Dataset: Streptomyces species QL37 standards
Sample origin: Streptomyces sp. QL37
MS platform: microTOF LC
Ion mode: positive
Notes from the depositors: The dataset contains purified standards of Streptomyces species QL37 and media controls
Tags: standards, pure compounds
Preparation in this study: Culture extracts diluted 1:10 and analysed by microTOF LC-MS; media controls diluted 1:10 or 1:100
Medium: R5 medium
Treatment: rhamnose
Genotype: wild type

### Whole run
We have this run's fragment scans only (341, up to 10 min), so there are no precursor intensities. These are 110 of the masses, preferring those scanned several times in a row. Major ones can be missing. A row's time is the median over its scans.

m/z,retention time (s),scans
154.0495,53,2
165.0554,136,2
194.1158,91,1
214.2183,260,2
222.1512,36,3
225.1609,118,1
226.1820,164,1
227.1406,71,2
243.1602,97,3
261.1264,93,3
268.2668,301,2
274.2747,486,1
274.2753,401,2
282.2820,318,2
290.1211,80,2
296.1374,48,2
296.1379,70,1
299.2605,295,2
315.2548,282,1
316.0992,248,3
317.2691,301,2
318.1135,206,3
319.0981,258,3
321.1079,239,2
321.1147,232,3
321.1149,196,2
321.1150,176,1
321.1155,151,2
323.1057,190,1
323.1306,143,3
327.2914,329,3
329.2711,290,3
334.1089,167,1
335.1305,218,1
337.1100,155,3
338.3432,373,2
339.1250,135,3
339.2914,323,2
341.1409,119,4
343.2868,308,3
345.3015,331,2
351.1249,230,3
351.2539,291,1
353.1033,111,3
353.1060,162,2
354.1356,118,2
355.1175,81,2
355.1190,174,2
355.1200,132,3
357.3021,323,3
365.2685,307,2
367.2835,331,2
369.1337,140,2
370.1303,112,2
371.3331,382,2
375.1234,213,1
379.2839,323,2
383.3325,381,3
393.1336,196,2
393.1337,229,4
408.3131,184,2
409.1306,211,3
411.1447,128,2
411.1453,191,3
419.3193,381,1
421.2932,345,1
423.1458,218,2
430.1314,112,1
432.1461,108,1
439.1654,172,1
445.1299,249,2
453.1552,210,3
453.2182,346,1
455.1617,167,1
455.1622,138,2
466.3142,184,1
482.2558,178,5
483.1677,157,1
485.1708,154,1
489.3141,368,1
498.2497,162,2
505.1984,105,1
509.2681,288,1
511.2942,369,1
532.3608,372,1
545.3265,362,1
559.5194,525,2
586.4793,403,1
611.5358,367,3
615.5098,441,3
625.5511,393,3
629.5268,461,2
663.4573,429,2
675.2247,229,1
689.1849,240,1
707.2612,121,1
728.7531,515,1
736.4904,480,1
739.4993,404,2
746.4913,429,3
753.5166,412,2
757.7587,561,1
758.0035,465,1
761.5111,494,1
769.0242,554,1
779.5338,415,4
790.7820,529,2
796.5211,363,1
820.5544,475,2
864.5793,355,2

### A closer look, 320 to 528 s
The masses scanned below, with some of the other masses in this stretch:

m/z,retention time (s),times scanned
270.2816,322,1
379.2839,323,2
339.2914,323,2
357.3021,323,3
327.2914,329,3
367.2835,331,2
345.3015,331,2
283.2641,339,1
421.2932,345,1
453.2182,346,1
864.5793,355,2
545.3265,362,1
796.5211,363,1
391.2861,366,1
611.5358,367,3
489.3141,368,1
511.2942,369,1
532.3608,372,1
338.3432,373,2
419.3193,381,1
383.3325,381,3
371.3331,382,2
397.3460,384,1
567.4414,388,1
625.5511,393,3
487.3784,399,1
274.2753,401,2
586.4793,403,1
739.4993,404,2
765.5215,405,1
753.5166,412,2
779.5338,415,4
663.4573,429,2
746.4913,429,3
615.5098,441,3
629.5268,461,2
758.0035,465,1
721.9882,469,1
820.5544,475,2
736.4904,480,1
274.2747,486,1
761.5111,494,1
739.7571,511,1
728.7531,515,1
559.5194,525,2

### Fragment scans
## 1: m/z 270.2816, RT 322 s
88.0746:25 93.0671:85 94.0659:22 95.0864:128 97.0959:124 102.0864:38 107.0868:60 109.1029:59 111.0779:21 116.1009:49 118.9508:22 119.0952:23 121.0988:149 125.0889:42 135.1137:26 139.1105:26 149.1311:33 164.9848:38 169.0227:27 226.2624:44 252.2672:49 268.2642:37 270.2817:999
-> Formula: undetermined. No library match.

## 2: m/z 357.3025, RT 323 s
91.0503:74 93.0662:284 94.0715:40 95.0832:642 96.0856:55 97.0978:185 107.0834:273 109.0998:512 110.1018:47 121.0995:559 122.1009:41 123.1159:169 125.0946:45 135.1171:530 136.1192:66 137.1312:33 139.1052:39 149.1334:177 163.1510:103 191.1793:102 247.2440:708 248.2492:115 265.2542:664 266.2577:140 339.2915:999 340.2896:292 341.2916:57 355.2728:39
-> Level 3: C21H40O4 | [M+H]+ | MG 18:1 or isomer. Double-bond position and branching are not determined.
Assigned peaks:
m/z 109.0998 C8H13+
m/z 121.0995 C9H13+
m/z 123.1159 C9H15+
m/z 125.0946 C8H13O+
m/z 135.1171 C10H15+
m/z 137.1312 C10H17+
m/z 149.1334 C11H17+
m/z 191.1793 C14H23+
m/z 247.2440 C18H31+
m/z 265.2542 C18H33O+ loss of C3H8O3
m/z 339.2915 C21H39O3+ loss of H2O

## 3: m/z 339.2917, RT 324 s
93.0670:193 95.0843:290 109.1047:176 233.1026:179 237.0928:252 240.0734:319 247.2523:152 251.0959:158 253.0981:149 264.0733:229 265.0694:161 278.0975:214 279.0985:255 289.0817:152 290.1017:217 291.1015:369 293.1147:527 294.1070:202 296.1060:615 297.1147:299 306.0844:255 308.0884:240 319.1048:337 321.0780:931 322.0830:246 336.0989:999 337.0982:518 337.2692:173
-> Ion formula C21H39O3+; adduct and structure open. A better scan would help confirm this. Some main peaks are unassigned, so the spectrum may be mixed.

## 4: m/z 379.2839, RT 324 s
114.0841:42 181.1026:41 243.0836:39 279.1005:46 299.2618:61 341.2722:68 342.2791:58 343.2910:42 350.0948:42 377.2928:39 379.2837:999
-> Elutes with scan 2, and together they fit one molecule, C21H40O4, as [M+H]+ there and [M+Na]+ here. So this ion is probably C21H40NaO4+.

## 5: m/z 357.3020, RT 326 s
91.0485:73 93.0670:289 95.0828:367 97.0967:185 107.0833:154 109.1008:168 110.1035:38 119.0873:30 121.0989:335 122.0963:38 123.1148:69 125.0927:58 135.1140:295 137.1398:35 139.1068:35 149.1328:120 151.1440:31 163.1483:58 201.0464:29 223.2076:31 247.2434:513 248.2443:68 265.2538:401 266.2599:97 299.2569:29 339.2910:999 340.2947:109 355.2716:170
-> Ion formula C21H41O4+; adduct and structure open. A better scan would help confirm this.
Assigned peaks:
m/z 109.1008 C8H13+
m/z 149.1328 C11H17+
m/z 163.1483 C12H19+
m/z 247.2434 C18H31+
m/z 265.2538 C18H33O+ loss of C3H8O3
m/z 339.2910 C21H39O3+ loss of H2O

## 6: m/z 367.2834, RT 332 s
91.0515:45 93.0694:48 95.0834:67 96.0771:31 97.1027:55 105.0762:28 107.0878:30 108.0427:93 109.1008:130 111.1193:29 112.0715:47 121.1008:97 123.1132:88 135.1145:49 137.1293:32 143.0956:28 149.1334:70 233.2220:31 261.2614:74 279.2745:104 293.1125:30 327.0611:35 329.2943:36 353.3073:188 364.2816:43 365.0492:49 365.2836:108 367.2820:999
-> Ion formula C20H40NaO4+; adduct and structure open. Another ion of the same compound would help confirm this.

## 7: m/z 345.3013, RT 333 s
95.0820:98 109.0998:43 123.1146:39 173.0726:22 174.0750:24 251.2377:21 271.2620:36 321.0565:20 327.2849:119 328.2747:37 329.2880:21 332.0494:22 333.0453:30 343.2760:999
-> Ion formula probably C20H41O4+. Some main peaks are unassigned, so the spectrum may be mixed.

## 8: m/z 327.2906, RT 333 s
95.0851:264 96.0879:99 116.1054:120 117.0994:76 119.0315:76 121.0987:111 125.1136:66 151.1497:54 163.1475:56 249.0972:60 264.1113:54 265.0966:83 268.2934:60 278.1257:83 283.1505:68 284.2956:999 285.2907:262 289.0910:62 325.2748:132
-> Ion formula probably C20H39O3+. A better scan would help confirm this. Some main peaks are unassigned, so the spectrum may be mixed.

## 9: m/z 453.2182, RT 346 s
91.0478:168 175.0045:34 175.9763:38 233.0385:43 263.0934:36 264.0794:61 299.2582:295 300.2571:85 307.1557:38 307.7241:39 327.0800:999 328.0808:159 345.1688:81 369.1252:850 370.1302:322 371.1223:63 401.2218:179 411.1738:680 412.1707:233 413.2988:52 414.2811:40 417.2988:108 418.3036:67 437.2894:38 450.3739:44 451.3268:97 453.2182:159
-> Formula: undetermined. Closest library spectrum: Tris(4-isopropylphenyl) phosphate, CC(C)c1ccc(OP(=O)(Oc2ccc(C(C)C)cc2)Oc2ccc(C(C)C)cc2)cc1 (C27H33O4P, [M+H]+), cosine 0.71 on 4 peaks; too weak to name it.

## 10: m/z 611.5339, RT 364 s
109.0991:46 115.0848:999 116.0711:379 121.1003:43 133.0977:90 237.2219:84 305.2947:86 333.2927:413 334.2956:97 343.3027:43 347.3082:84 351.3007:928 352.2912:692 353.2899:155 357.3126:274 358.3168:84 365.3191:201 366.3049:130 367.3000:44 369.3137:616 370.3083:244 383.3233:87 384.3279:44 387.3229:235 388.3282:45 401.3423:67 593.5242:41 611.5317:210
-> Ion C36H71N2O5+, likely [M+H]+ of C36H70N2O5; structure open.
Structure candidates for C36H70N2O5 [M+H]+, most likely first:
CCCCCCCCCCCCCC(CC(=O)NC(CCCN)C(=O)O)OC(=O)CCCCCCCCCCCC(C)C (in silico) 0.08
CCCCCCCCCCCCCCC(=O)OC(CCCCCCCCCCCCC)CC(=O)NC(CCCN)C(=O)O (in silico) 0.03
CC(C)CCCCCCCCCCCC(=O)OC(CCCCCCCCCCC(C)C)CC(=O)NC(CCCN)C(=O)O (in silico) 0.03
something else 0.86
Assigned peaks:
m/z 115.0848 C5H11N2O+
m/z 116.0711 C5H10NO2+
m/z 121.1003 C9H13+
m/z 133.0977 C5H13N2O2+
m/z 237.2219 C16H29O+
m/z 305.2947 C20H37N2+
m/z 333.2927 C21H37N2O+
m/z 351.3007 C21H39N2O2+
m/z 357.3126 C20H41N2O3+
m/z 365.3191 C22H41N2O2+
m/z 369.3137 C21H41N2O3+
m/z 383.3233 C22H43N2O3+
m/z 387.3229 C21H43N2O4+
m/z 593.5242 C36H69N2O4+ loss of H2O
m/z 611.5317 C36H71N2O5+ precursor

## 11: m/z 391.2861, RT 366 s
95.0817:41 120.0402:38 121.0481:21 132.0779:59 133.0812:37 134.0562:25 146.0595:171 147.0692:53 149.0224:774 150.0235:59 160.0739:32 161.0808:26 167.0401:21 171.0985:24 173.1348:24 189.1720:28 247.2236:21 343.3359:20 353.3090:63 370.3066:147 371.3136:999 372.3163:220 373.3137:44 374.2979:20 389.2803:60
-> Ion formula probably C24H39O4+. Some main peaks are unassigned, so the spectrum may be mixed.

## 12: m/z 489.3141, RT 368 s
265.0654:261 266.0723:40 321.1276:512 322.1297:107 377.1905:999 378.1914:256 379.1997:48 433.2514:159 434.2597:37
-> Ion C29H46O4P+, likely [M+H]+ of C29H45O4P; structure open. Likely class: Organic phosphoric acids and derivatives.
Assigned peaks:
m/z 321.1276 C17H22O4P+
m/z 377.1905 C21H30O4P+
m/z 379.1997 C21H32O4P+
m/z 433.2514 C25H38O4P+ loss of C4H8

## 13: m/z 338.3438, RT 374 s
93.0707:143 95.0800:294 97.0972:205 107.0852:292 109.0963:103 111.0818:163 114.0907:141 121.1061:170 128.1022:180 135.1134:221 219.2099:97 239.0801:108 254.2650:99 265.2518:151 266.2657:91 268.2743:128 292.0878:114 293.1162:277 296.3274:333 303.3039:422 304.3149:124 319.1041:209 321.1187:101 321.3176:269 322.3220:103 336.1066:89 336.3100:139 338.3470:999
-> Losses from the precursor: NH3 to 321.3176, H2O + NH3 to 303.3039. By mass alone: 93.0707 C7H9+. Formula: undetermined. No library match.

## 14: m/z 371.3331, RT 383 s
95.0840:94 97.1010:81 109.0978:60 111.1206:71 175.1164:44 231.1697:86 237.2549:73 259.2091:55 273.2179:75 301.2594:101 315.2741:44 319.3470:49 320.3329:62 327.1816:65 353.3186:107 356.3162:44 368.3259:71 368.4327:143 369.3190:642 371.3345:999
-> Losses from the precursor: H2O to 353.3186. Ranked ion formulas (unconfirmed): C26H43O+, score 0.82. Assuming C26H43O+: peaks explained: 353.3186 C26H41+, 237.2549 C17H33+, 97.1010 C7H13+, 95.0840 C7H11+. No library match.

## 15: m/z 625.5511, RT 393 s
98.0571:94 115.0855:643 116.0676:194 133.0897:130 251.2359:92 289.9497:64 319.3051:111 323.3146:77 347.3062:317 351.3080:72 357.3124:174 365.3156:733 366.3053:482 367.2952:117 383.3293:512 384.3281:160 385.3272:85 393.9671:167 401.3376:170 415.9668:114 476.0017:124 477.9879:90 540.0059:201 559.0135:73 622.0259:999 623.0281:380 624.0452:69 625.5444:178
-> Ion formula C37H73N2O5+; adduct and structure open.

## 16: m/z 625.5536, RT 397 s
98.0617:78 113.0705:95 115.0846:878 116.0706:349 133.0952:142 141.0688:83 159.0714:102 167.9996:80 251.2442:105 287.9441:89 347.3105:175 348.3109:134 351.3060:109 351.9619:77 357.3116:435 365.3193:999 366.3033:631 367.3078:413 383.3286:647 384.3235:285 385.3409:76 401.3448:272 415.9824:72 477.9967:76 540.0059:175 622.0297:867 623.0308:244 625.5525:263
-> Ion C37H73N2O5+, likely [M+H]+ of C37H72N2O5; structure open.
Structure candidates for C37H72N2O5 [M+H]+, most likely first:
Ornithine-containing lipid, CC(C)CCCCCCCCCCCC(=O)OC(CCCCCCCCCCCC(C)C)CC(=O)NC(CCCN)C(=O)O 0.19
something else 0.81
Assigned peaks:
m/z 98.0617 C5H8NO+
m/z 113.0705 C5H9N2O+
m/z 116.0706 C5H10NO2+
m/z 133.0952 C5H13N2O2+
m/z 141.0688 C11H9+
m/z 348.3109 C19H42NO4+
m/z 357.3116 C20H41N2O3+
m/z 365.3193 C22H41N2O2+
m/z 366.3033 C22H40NO3+
m/z 383.3286 C22H43N2O3+
m/z 385.3409 C22H45N2O3+
m/z 625.5525 C37H73N2O5+ precursor

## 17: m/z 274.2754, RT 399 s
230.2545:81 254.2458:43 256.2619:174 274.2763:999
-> Ion formula probably C16H36NO2+.
Assigned peaks:
m/z 256.2619 C16H34NO+ loss of H2O
m/z 274.2763 C16H36NO2+ precursor

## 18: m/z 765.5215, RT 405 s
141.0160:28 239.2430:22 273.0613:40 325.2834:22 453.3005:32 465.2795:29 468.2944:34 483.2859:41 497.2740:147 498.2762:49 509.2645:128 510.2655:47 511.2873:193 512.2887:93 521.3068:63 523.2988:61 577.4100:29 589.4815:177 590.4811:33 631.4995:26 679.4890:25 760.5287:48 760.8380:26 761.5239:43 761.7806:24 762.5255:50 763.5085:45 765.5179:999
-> Losses from the precursor: C6H8O6 to 589.4815. Formula: undetermined. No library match.

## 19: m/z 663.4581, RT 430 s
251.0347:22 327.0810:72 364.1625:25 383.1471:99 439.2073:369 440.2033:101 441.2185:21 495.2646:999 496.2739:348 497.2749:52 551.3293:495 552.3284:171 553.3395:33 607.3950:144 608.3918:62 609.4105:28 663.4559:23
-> [M+H]+, C42H63O4P, CC(C)(C)c1ccc(OP(=O)(Oc2ccc(C(C)(C)C)cc2C(C)(C)C)Oc2ccc(C(C)(C)C)cc2C(C)(C)C)c(C(C)(C)C)c1, Tris(2,4-di-tert-butylphenyl)phosphate [level 2].
Assigned peaks:
m/z 439.2073 C26H32O4P+
m/z 495.2646 C30H40O4P+
m/z 551.3293 C34H48O4P+
m/z 553.3395 C34H50O4P+
m/z 607.3950 C38H56O4P+ loss of C4H8
m/z 663.4559 C42H64O4P+ precursor

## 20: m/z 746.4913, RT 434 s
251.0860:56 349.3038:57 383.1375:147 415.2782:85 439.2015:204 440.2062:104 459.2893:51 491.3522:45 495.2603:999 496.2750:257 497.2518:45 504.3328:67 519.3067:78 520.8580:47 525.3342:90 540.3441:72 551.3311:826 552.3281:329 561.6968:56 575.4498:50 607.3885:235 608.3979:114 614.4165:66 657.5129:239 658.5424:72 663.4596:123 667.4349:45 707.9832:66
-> Ranked ion formulas (unconfirmed): C39H74NO8P2+, score 0.10. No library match.

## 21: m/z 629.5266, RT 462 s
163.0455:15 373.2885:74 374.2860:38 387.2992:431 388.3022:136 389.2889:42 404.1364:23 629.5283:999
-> Ion formula probably C37H70N2NaO4+.
Assigned peaks:
m/z 387.2992 C22H40N2NaO2+
m/z 629.5283 C37H70N2NaO4+ precursor

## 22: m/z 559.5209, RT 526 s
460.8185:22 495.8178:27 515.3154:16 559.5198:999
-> Ion formula C34H68N2NaO2+; adduct and structure open. Another ion of the same compound would help confirm this.

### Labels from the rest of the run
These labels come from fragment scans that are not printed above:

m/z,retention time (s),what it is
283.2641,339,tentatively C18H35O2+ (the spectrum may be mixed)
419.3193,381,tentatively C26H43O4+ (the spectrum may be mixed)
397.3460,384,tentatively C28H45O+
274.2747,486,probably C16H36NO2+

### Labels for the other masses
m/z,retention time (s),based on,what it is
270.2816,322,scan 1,unknown
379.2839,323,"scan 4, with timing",probably [M+Na]+ of the molecule that gives 357.3021 (tentatively MG 18:1 or an isomer)
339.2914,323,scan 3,probably C21H39O3+ (the spectrum may be mixed)
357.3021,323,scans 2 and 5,"tentatively MG 18:1 or an isomer, C21H40O4 [M+H]+"
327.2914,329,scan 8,tentatively C20H39O3+ (the spectrum may be mixed)
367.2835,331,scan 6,probably C20H40NaO4+
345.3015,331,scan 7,tentatively C20H41O4+ (the spectrum may be mixed)
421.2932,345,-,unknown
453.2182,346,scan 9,unknown
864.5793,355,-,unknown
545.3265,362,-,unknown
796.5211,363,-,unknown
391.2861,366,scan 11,tentatively C24H39O4+ (the spectrum may be mixed)
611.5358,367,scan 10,probably C36H70N2O5 [M+H]+
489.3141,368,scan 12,probably C29H45O4P [M+H]+
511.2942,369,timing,probably [M+Na]+ of the molecule that gives 489.3141 (C29H45O4P)
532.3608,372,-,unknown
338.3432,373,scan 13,unknown
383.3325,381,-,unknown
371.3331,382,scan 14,unknown
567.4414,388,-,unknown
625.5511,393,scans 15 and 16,probably C37H72N2O5 [M+H]+
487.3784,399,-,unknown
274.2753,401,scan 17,tentatively C16H36NO2+
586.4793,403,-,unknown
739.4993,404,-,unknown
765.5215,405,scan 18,unknown
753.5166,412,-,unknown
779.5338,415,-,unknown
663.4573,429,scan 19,"putatively Tris(2,4-di-tert-butylphenyl)phosphate, C42H63O4P [M+H]+, usually a lab contaminant"
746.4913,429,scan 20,unknown
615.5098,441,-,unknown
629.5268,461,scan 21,tentatively C37H70N2NaO4+
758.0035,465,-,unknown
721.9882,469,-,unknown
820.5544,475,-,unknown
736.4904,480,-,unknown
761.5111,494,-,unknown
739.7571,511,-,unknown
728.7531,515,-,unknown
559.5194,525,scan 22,probably C34H68N2NaO2+

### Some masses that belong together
- At 323 s, 2 masses probably come from one molecule, tentatively MG 18:1 or an isomer (C21H40O4): 357.3021 [M+H]+ and 379.2839 [M+Na]+.
- At 368 s, 2 masses probably come from one molecule, C29H45O4P: 489.3141 [M+H]+ and 511.2942 [M+Na]+.